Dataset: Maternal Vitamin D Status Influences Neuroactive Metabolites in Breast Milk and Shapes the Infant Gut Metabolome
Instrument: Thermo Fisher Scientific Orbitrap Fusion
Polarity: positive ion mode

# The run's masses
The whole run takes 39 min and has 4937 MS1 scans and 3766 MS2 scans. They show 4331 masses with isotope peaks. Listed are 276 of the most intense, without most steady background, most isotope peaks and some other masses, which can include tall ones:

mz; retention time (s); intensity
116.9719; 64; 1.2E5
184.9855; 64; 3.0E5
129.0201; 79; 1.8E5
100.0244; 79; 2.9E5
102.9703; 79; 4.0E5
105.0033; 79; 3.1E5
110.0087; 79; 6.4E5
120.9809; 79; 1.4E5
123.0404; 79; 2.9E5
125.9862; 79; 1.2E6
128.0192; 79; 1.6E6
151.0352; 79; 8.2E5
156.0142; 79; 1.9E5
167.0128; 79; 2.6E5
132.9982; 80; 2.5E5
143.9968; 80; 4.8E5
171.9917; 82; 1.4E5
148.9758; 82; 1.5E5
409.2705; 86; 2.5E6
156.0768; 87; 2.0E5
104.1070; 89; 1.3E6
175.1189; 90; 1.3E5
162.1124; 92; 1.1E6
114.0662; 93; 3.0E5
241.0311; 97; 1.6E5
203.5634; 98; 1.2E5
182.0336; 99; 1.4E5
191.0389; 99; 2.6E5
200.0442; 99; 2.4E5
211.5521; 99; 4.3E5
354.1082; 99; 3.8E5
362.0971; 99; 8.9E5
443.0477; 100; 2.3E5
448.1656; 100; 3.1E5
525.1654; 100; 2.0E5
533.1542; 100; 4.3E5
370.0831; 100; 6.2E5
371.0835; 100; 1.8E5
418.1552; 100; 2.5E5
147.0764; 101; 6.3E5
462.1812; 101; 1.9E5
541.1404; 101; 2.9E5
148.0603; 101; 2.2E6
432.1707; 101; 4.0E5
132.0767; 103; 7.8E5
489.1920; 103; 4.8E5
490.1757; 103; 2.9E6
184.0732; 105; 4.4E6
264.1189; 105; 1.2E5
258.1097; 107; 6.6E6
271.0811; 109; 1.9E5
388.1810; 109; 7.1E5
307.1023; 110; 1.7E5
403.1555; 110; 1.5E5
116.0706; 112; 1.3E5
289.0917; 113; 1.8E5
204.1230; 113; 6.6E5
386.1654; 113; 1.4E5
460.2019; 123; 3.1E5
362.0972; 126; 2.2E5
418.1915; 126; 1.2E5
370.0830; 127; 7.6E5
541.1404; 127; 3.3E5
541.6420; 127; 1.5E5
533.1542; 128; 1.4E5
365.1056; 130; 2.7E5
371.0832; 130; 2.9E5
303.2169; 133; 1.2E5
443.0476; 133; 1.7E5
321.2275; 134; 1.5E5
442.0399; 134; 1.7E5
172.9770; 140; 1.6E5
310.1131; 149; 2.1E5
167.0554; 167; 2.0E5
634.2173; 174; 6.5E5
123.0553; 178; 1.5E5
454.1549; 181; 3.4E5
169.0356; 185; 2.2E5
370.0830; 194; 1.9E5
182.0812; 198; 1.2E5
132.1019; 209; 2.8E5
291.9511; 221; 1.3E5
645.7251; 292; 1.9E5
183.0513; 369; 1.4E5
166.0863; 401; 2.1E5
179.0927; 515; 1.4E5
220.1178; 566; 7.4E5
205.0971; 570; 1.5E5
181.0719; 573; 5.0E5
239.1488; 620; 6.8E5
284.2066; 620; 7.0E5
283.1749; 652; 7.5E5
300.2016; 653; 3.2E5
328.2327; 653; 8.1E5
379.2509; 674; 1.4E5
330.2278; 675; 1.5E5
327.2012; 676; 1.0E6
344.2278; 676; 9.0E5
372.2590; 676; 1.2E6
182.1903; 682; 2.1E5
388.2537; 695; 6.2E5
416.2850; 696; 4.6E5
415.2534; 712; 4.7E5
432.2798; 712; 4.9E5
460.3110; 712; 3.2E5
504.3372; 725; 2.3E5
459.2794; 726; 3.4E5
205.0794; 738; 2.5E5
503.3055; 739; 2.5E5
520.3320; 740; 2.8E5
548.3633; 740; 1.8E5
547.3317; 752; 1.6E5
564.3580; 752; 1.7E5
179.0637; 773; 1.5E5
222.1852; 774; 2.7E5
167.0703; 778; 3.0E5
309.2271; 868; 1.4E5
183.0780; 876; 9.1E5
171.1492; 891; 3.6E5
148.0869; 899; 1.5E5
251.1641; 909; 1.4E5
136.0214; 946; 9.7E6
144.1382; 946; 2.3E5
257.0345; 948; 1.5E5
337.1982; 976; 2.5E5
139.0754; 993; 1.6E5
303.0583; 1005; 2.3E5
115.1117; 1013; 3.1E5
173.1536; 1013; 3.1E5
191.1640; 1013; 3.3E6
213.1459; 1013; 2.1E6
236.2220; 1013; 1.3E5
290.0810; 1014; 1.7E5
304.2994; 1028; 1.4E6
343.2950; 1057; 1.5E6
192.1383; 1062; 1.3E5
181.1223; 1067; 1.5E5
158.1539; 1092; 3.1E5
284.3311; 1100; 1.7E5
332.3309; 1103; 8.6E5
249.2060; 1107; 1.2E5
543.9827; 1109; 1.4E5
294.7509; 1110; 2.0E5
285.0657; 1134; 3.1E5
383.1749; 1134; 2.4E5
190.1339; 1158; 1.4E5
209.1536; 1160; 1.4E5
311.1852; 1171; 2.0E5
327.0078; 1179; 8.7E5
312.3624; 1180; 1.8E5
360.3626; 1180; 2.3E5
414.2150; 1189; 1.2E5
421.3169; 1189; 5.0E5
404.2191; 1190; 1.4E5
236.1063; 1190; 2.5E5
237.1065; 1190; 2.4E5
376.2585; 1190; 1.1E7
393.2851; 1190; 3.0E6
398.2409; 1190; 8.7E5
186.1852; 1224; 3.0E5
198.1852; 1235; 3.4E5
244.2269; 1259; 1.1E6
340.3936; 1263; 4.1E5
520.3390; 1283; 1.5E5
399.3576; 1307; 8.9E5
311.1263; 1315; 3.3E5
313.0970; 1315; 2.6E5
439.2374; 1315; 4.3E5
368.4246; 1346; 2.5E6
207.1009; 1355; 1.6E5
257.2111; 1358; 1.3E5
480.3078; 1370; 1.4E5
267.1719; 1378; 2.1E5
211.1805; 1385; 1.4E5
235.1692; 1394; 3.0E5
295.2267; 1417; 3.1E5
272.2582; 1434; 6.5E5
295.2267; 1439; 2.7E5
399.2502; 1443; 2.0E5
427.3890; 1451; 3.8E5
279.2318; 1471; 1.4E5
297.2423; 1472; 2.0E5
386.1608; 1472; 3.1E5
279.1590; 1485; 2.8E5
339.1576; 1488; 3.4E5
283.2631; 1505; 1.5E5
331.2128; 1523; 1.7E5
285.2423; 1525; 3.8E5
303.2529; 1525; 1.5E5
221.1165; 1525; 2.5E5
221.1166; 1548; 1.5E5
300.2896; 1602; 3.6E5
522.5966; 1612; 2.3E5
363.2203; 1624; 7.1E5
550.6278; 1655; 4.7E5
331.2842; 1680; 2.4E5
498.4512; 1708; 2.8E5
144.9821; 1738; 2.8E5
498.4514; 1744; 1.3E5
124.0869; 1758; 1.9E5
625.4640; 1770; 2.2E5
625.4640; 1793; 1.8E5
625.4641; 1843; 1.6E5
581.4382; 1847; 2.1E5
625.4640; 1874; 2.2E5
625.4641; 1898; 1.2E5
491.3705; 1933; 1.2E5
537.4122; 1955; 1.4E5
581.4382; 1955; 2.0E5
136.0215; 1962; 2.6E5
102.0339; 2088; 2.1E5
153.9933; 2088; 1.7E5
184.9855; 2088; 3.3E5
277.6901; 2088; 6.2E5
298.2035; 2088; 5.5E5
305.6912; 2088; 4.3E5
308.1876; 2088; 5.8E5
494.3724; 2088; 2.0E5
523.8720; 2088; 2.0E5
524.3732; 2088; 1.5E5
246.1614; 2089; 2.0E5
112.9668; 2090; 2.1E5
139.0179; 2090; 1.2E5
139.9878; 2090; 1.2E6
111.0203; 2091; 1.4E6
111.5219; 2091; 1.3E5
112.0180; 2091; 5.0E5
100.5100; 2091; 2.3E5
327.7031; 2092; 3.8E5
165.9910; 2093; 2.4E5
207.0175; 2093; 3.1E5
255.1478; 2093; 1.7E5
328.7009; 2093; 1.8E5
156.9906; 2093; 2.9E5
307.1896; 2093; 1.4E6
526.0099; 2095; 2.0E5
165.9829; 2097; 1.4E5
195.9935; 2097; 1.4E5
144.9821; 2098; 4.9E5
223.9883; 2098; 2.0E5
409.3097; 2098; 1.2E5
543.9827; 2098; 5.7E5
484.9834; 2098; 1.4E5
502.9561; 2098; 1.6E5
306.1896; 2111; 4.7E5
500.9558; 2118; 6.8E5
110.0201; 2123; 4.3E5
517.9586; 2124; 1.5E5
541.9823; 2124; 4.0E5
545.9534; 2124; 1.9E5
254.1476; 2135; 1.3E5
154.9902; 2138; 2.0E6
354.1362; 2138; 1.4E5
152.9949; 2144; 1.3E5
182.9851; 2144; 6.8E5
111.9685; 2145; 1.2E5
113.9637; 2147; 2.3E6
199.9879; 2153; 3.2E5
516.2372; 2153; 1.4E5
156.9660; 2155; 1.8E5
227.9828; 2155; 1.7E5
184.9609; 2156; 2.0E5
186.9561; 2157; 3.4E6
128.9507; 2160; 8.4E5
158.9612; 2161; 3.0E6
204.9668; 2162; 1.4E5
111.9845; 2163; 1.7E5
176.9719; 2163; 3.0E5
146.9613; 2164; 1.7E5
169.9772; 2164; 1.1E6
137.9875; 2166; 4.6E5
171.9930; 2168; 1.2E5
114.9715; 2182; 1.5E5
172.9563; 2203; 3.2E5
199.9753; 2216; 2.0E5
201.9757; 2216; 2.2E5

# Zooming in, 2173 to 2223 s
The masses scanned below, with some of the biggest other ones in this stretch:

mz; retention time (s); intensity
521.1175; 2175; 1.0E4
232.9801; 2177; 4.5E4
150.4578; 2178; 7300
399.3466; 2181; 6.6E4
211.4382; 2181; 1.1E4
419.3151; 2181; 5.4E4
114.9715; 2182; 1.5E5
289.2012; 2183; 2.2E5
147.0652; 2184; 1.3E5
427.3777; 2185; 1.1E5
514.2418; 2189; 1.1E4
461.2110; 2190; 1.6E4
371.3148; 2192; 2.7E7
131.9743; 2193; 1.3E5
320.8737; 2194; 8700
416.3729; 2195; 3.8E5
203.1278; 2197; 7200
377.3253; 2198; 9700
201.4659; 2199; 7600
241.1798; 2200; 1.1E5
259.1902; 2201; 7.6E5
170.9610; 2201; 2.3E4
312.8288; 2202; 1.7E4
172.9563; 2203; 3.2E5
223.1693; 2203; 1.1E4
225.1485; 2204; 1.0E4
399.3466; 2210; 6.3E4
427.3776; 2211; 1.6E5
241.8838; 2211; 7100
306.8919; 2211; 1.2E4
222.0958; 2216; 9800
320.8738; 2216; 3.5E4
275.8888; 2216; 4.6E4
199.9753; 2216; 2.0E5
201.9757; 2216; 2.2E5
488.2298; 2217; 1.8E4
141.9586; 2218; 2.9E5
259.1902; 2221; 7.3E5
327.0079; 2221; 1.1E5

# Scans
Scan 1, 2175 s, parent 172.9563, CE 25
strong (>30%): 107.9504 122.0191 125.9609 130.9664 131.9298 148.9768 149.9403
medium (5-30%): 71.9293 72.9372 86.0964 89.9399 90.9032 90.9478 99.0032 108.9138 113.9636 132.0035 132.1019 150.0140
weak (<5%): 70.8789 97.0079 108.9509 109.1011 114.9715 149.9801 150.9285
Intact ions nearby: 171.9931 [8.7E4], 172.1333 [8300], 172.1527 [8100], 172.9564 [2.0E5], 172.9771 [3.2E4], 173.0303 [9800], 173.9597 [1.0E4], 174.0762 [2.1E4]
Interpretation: Reads as inorganic or metal-containing ion. Estimated probability 0.80.

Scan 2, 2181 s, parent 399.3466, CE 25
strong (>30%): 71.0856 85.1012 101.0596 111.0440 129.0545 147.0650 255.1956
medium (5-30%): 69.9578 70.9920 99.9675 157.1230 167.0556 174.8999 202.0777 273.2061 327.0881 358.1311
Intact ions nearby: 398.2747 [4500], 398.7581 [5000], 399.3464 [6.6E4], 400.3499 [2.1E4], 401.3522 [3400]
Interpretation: Likely formula C24H46O4 ([M+H]+, ion C24H47O4+). Estimated probability 0.98. Likely class: Fatty Acyls.
Peaks:
  273.2061 C15H29O4+
  255.1956 C15H27O3+
  157.1230 C9H17O2+
  147.0650 C6H11O4+
  129.0545 C6H9O3+
  111.0440 C6H7O2+
  101.0596 C5H9O2+
  85.1012 C6H13+
  71.0856 C5H11+
Structure candidates for C24H46O4 [M+H]+, most likely first:
  bis(7-methyloctyl) hexanedioate, CC(C)CCCCCCOC(=O)CCCCC(=O)OCCCCCCC(C)C (0.21)
  bis(3,5,5-trimethylhexyl) hexanedioate, CC(CCOC(=O)CCCCC(=O)OCCC(C)CC(C)(C)C)CC(C)(C)C (0.05)
  not listed (0.74)

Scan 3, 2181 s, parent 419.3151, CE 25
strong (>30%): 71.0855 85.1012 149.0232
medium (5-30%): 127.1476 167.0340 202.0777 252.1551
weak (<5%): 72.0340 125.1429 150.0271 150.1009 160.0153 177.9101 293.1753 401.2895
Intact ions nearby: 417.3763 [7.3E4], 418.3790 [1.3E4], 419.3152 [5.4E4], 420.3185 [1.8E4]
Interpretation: [M+H]+ of C26H42O4; probably Diisononyl phthalate, CC(C)CCCCCCOC(=O)c1ccccc1C(=O)OCCCCCCC(C)C or a near isomer. Estimated probability 0.83.
Peaks:
  293.1753 C17H25O4+
  167.0340 C8H7O4+
  149.0232 C8H5O3+
  127.1476 C9H19+
  85.1012 C6H13+
  71.0855 C5H11+
Structure candidates for C26H42O4 [M+H]+, most likely first:
  Diisononyl phthalate, CC(C)CCCCCCOC(=O)c1ccccc1C(=O)OCCCCCCC(C)C (0.36)
  Bis(3,5,5-trimethylhexyl) phthalate, CC(CCOC(=O)c1ccccc1C(=O)OCCC(C)CC(C)(C)C)CC(C)(C)C (0.08)
  not listed (0.56)

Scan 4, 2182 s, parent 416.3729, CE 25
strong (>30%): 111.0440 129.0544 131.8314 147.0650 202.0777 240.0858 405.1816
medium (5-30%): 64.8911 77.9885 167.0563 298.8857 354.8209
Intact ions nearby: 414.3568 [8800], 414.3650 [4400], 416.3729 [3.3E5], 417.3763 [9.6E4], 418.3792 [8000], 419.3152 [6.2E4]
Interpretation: Tentative composition C24H50NO4+.

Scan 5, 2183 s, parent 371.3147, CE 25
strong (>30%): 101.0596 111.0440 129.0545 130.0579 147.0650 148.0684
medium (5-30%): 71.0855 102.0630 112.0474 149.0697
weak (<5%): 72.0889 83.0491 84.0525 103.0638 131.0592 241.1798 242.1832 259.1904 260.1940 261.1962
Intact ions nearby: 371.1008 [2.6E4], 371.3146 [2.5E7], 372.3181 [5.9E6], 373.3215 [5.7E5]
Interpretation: [M+H]+ of C22H42O4; probably Di(2-ethylhexyl) adipate, CCCCC(CC)COC(=O)CCCCC(=O)OCC(CC)CCCC or a near isomer. Estimated probability 0.87. Likely class: Fatty Acyls.
Peaks:
  147.0650 C6H11O4+
  129.0545 C6H9O3+
  111.0440 C6H7O2+
  101.0596 C5H9O2+
  71.0855 C5H11+
Structure candidates for C22H42O4 [M+H]+, most likely first:
  Di(2-ethylhexyl) adipate, CCCCC(CC)COC(=O)CCCCC(=O)OCC(CC)CCCC (0.44)
  not listed (0.56)

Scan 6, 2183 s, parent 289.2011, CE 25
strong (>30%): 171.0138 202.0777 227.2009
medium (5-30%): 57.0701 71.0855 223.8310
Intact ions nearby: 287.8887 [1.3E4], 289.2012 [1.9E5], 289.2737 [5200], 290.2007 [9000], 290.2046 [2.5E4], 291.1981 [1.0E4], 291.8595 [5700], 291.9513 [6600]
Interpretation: Fragments with one fitting formula: 71.0855 C5H11+, 57.0701 C4H9+. No formula scored well. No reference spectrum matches.

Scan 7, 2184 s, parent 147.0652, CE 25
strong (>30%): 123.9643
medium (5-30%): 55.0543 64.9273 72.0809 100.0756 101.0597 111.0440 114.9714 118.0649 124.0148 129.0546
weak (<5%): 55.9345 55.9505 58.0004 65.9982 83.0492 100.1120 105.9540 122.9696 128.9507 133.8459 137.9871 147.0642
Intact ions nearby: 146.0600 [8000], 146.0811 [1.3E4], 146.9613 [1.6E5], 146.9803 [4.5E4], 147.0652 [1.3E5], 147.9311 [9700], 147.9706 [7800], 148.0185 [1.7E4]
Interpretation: Composition C6H11O4+; not identified further. Much of the strong signal is not assigned to this ion. The spectrum may be mixed.

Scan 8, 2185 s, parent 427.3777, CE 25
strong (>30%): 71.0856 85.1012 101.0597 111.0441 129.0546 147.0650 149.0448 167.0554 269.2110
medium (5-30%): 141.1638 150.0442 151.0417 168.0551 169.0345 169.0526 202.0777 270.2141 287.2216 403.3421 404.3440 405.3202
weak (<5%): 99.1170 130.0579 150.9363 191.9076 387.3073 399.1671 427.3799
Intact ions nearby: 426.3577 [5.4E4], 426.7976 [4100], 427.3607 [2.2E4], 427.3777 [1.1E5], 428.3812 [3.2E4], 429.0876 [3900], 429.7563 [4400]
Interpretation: Likely formula C26H50O4 ([M+H]+, ion C26H51O4+). Estimated probability 0.99. Likely class: Fatty Acyls.
Peaks:
  427.3799 C26H51O4+ precursor
  287.2216 C16H31O4+
  269.2110 C16H29O3+
  147.0650 C6H11O4+
  141.1638 C10H21+
  129.0546 C6H9O3+
  111.0441 C6H7O2+
  101.0597 C5H9O2+
  99.1170 C7H15+
  85.1012 C6H13+
  71.0856 C5H11+
Structure candidates for C26H50O4 [M+H]+, most likely first:
  bis(8-methylnonyl) hexanedioate, CC(C)CCCCCCCOC(=O)CCCCC(=O)OCCCCCCCC(C)C (0.13)
  didecyl hexanedioate, CCCCCCCCCCOC(=O)CCCCC(=O)OCCCCCCCCCC (0.05)
  CC(C)CCCC(C)CCOC(=O)CCCCC(=O)OCCC(C)CCCC(C)C (in silico) (0.04)
  bis(5-methyl-2-propan-2-ylhexyl) hexanedioate, CC(C)CCC(COC(=O)CCCCC(=O)OCC(CCC(C)C)C(C)C)C(C)C (0.04)
  bis(2-ethyloctyl) hexanedioate, CCCCCCC(CC)COC(=O)CCCCC(=O)OCC(CC)CCCCCC (0.04)
  not listed (0.70)

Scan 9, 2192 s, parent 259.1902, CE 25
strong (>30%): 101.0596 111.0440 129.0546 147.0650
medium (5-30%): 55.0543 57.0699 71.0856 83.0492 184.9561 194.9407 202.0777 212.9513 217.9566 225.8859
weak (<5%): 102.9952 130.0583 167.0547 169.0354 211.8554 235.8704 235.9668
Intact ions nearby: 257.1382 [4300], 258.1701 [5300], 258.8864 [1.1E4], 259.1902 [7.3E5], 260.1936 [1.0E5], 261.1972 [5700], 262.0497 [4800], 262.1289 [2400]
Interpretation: [M+H]+ of C14H26O4; probably Mono(2-ethylhexyl) adipate, CCCCC(CC)COC(=O)CCCCC(=O)O or a near isomer. Estimated probability 0.82.
Peaks:
  147.0650 C6H11O4+
  129.0546 C6H9O3+
  111.0440 C6H7O2+
  101.0596 C5H9O2+
  83.0492 C5H7O+
  71.0856 C5H11+
  57.0699 C4H9+
  55.0543 C4H7+
Structure candidates for C14H26O4 [M+H]+, most likely first:
  Mono(2-ethylhexyl) adipate, CCCCC(CC)COC(=O)CCCCC(=O)O (0.20)
  Diisobutyl adipate, CC(C)COC(=O)CCCCC(=O)OCC(C)C (0.04)
  not listed (0.76)

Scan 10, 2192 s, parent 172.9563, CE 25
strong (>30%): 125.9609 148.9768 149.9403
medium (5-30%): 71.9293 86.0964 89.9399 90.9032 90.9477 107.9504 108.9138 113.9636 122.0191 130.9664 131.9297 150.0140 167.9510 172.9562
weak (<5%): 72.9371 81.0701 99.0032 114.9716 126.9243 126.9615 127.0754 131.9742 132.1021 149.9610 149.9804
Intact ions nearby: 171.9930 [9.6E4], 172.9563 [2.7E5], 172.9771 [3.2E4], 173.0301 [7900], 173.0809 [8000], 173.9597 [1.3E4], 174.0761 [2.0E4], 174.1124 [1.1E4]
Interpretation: Reads as inorganic or metal-containing ion. Estimated probability 0.80.

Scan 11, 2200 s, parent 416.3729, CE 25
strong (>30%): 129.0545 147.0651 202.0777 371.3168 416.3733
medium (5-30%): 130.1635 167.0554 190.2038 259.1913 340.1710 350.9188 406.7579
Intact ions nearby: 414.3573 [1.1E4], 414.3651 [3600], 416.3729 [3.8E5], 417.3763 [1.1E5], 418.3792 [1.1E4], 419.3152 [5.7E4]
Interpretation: Tentative composition C24H50NO4+. A better scan would help confirm this.

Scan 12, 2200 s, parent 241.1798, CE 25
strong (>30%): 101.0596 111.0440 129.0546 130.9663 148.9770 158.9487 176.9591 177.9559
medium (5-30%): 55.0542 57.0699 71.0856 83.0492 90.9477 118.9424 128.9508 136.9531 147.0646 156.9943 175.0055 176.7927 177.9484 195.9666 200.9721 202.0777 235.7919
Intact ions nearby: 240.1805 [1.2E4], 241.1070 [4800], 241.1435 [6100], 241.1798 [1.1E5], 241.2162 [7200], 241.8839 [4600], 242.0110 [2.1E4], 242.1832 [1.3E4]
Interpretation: Composition C14H25O3+; not identified further. This ion alone may not settle the call. Much of the strong signal is not assigned to this ion.

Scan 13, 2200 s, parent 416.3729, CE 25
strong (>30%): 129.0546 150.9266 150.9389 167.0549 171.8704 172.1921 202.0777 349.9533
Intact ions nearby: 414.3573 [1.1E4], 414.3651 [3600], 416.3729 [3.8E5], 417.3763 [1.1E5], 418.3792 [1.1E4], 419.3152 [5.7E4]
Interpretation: Tentative composition C24H50NO4+. A better scan would help confirm this. Much of the strong signal is not assigned to this ion.

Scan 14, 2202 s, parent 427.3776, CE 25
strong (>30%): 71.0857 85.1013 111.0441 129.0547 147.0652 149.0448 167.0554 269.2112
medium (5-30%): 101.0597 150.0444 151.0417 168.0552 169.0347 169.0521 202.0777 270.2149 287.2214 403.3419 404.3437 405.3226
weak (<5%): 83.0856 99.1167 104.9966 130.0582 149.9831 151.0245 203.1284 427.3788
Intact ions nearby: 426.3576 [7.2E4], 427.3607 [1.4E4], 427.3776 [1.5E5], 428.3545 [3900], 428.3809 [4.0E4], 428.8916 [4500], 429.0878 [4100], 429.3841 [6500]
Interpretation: Likely formula C26H50O4 ([M+H]+, ion C26H51O4+). Estimated probability 0.99.
Peaks:
  427.3788 C26H51O4+ precursor
  287.2214 C16H31O4+
  269.2112 C16H29O3+
  147.0652 C6H11O4+
  129.0547 C6H9O3+
  111.0441 C6H7O2+
  101.0597 C5H9O2+
  99.1167 C7H15+
  85.1013 C6H13+
  71.0857 C5H11+
Structure candidates for C26H50O4 [M+H]+, most likely first:
  bis(8-methylnonyl) hexanedioate, CC(C)CCCCCCCOC(=O)CCCCC(=O)OCCCCCCCC(C)C (0.13)
  didecyl hexanedioate, CCCCCCCCCCOC(=O)CCCCC(=O)OCCCCCCCCCC (0.05)
  CC(C)CCCC(C)CCOC(=O)CCCCC(=O)OCCC(C)CCCC(C)C (in silico) (0.04)
  bis(5-methyl-2-propan-2-ylhexyl) hexanedioate, CC(C)CCC(COC(=O)CCCCC(=O)OCC(CCC(C)C)C(C)C)C(C)C (0.04)
  bis(2-ethyloctyl) hexanedioate, CCCCCCC(CC)COC(=O)CCCCC(=O)OCC(CC)CCCCCC (0.04)
  not listed (0.70)

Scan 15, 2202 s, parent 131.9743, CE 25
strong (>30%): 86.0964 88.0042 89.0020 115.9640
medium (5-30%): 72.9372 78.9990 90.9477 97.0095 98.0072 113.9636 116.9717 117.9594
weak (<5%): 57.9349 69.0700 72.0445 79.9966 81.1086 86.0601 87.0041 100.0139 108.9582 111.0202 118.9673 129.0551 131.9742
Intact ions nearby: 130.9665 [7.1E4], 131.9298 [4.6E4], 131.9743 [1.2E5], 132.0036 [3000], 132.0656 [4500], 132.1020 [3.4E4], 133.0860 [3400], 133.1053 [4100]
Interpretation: Neutral losses: H2O to 113.9636. No formula scored well. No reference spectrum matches.

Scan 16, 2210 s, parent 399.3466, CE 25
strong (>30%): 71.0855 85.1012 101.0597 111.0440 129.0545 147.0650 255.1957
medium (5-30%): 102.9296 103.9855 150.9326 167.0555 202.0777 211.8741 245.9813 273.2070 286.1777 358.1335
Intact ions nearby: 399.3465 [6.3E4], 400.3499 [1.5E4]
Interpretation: Likely formula C24H46O4 ([M+H]+, ion C24H47O4+). Estimated probability 0.99. Likely class: Fatty Acyls.
Peaks:
  273.2070 C15H29O4+
  255.1957 C15H27O3+
  147.0650 C6H11O4+
  129.0545 C6H9O3+
  111.0440 C6H7O2+
  101.0597 C5H9O2+
  85.1012 C6H13+
  71.0855 C5H11+
Structure candidates for C24H46O4 [M+H]+, most likely first:
  bis(7-methyloctyl) hexanedioate, CC(C)CCCCCCOC(=O)CCCCC(=O)OCCCCCCC(C)C (0.21)
  bis(3,5,5-trimethylhexyl) hexanedioate, CC(CCOC(=O)CCCCC(=O)OCCC(C)CC(C)(C)C)CC(C)(C)C (0.05)
  not listed (0.74)

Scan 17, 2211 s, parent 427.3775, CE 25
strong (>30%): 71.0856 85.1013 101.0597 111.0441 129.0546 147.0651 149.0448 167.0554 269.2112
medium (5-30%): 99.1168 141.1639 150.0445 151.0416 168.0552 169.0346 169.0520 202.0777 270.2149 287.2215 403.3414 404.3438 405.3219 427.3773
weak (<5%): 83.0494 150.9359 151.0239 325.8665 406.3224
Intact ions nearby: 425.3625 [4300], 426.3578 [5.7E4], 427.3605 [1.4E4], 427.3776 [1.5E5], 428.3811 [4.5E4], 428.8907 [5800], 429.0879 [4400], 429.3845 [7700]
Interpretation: Likely formula C26H50O4 ([M+H]+, ion C26H51O4+). Estimated probability 0.99. Likely class: Fatty Acyls.
Peaks:
  427.3773 C26H51O4+ precursor
  287.2215 C16H31O4+
  269.2112 C16H29O3+
  147.0651 C6H11O4+
  141.1639 C10H21+
  129.0546 C6H9O3+
  111.0441 C6H7O2+
  101.0597 C5H9O2+
  99.1168 C7H15+
  85.1013 C6H13+
  71.0856 C5H11+
Structure candidates for C26H50O4 [M+H]+, most likely first:
  bis(8-methylnonyl) hexanedioate, CC(C)CCCCCCCOC(=O)CCCCC(=O)OCCCCCCCC(C)C (0.13)
  didecyl hexanedioate, CCCCCCCCCCOC(=O)CCCCC(=O)OCCCCCCCCCC (0.05)
  CC(C)CCCC(C)CCOC(=O)CCCCC(=O)OCCC(C)CCCC(C)C (in silico) (0.04)
  bis(5-methyl-2-propan-2-ylhexyl) hexanedioate, CC(C)CCC(COC(=O)CCCCC(=O)OCC(CCC(C)C)C(C)C)C(C)C (0.04)
  bis(2-ethyloctyl) hexanedioate, CCCCCCC(CC)COC(=O)CCCCC(=O)OCC(CC)CCCCCC (0.04)
  not listed (0.70)

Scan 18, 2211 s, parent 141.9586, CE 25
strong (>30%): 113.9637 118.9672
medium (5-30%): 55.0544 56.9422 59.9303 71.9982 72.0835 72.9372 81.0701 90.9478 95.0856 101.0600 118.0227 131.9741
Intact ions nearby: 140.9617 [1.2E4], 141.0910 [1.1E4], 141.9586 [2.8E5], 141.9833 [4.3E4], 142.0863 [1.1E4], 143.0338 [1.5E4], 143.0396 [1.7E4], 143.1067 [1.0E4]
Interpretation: Reads as inorganic or metal-containing ion. Estimated probability 0.80.

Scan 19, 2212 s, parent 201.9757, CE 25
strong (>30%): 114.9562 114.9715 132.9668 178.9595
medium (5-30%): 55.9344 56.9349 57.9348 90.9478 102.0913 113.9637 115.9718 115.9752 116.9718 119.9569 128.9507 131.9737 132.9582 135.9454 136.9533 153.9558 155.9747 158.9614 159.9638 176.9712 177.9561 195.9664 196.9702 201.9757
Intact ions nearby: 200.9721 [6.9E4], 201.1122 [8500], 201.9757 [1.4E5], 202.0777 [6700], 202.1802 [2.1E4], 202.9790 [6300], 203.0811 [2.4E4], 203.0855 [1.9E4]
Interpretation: Reads as inorganic or metal-containing ion. Estimated probability 0.80.

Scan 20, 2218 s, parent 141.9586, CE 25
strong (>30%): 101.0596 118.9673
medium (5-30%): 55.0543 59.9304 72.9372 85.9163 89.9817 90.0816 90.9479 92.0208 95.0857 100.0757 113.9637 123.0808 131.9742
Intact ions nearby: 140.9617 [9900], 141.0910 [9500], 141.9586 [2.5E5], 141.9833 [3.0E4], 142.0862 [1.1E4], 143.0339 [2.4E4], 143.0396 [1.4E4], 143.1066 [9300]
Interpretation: Reads as inorganic or metal-containing ion. A better scan would help confirm this. Estimated probability 0.78.

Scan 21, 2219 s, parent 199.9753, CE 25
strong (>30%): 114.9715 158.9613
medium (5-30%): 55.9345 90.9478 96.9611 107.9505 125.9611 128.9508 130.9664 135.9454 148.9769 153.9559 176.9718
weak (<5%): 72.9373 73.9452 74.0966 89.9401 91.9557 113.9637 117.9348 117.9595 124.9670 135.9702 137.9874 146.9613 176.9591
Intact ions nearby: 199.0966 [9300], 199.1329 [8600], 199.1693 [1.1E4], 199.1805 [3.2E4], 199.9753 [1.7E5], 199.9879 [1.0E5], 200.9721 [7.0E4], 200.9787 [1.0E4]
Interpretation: Reads as inorganic or metal-containing ion. Estimated probability 0.80.

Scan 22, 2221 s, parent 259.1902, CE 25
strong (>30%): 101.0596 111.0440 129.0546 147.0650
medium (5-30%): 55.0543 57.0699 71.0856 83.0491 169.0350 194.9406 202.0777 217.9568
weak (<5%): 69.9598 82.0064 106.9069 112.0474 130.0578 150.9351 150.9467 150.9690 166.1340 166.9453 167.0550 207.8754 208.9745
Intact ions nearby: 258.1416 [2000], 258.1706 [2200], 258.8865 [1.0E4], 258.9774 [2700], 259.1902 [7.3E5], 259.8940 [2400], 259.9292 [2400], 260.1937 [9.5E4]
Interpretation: [M+H]+ of C14H26O4; probably Mono(2-ethylhexyl) adipate, CCCCC(CC)COC(=O)CCCCC(=O)O or a near isomer. Estimated probability 0.82.
Peaks:
  147.0650 C6H11O4+
  129.0546 C6H9O3+
  111.0440 C6H7O2+
  101.0596 C5H9O2+
  83.0491 C5H7O+
  71.0856 C5H11+
  57.0699 C4H9+
  55.0543 C4H7+
Structure candidates for C14H26O4 [M+H]+, most likely first:
  Mono(2-ethylhexyl) adipate, CCCCC(CC)COC(=O)CCCCC(=O)O (0.20)
  Diisobutyl adipate, CC(C)COC(=O)CCCCC(=O)OCC(C)C (0.04)
  not listed (0.76)

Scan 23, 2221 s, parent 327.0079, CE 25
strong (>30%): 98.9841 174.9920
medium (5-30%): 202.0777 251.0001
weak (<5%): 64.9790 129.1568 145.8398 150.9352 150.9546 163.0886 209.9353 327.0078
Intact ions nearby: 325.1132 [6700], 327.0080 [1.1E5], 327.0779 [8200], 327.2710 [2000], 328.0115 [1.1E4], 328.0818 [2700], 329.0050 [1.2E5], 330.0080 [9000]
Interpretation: Tentative composition C9H19Cl3O4P+. Estimated probability 0.80.
Structure candidates for C9H18Cl3O4P [M+H]+, most likely first:
  Tris(2-chloropropyl) phosphate, CC(Cl)COP(=O)(OCC(C)Cl)OCC(C)Cl (0.19)
  Tris(1-chloro-2-propyl)phosphate, CC(CCl)OP(=O)(OC(C)CCl)OC(C)CCl (0.17)
  bis(1-chloropropan-2-yl) 2-chloropropyl phosphate, CC(Cl)COP(=O)(OC(C)CCl)OC(C)CCl (0.06)
  1-chloropropan-2-yl bis(2-chloropropyl) phosphate, CC(Cl)COP(=O)(OCC(C)Cl)OC(C)CCl (0.04)
  Tris(3-chloropropyl) phosphate, O=P(OCCCCl)(OCCCCl)OCCCCl (0.04)
  not listed (0.50)

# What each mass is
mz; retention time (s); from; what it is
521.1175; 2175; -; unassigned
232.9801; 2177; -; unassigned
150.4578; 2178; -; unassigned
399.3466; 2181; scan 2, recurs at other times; probably C24H46O4 [M+H]+ (perhaps background, or a peak's tail)
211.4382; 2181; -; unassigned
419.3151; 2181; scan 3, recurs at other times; likely Diisononyl phthalate or an isomer, C26H42O4 [M+H]+, usually a lab contaminant (perhaps background, or a peak's tail)
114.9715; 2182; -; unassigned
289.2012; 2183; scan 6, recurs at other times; unassigned (perhaps background, or a peak's tail)
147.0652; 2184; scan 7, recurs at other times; probably C6H11O4+ (the spectrum may be mixed) (perhaps background, or a peak's tail)
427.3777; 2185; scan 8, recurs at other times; probably C26H50O4 [M+H]+ (perhaps background, or a peak's tail)
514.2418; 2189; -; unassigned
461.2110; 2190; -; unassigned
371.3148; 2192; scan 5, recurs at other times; likely Di(2-ethylhexyl) adipate or an isomer, C22H42O4 [M+H]+, usually a lab contaminant (perhaps background, or a peak's tail)
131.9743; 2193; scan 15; unassigned
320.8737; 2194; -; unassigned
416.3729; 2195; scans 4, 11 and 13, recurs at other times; tentatively C24H50NO4+ (perhaps background, or a peak's tail)
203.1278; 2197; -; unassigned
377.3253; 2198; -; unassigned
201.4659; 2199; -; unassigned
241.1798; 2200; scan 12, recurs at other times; probably C14H25O3+ (the spectrum may be mixed) (perhaps background, or a peak's tail)
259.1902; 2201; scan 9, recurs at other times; likely Mono(2-ethylhexyl) adipate or an isomer, C14H26O4 [M+H]+, usually a lab contaminant (perhaps background, or a peak's tail)
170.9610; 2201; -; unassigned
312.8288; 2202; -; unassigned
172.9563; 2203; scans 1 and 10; probably an inorganic or metal-containing ion
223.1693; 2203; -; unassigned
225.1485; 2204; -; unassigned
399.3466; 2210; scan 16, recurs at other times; probably C24H46O4 [M+H]+ (perhaps background, or a peak's tail)
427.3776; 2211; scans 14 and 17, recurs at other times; probably C26H50O4 [M+H]+ (perhaps background, or a peak's tail)
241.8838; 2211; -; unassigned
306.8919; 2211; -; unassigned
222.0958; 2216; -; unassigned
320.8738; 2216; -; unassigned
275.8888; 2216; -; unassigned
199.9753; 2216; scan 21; probably an inorganic or metal-containing ion
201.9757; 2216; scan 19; probably an inorganic or metal-containing ion
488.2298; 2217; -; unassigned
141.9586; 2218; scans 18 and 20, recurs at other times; probably an inorganic or metal-containing ion (perhaps background, or a peak's tail)
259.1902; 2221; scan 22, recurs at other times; likely Mono(2-ethylhexyl) adipate or an isomer, C14H26O4 [M+H]+, usually a lab contaminant (perhaps background, or a peak's tail)
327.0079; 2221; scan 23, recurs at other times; tentatively C9H19Cl3O4P+ (perhaps background, or a peak's tail)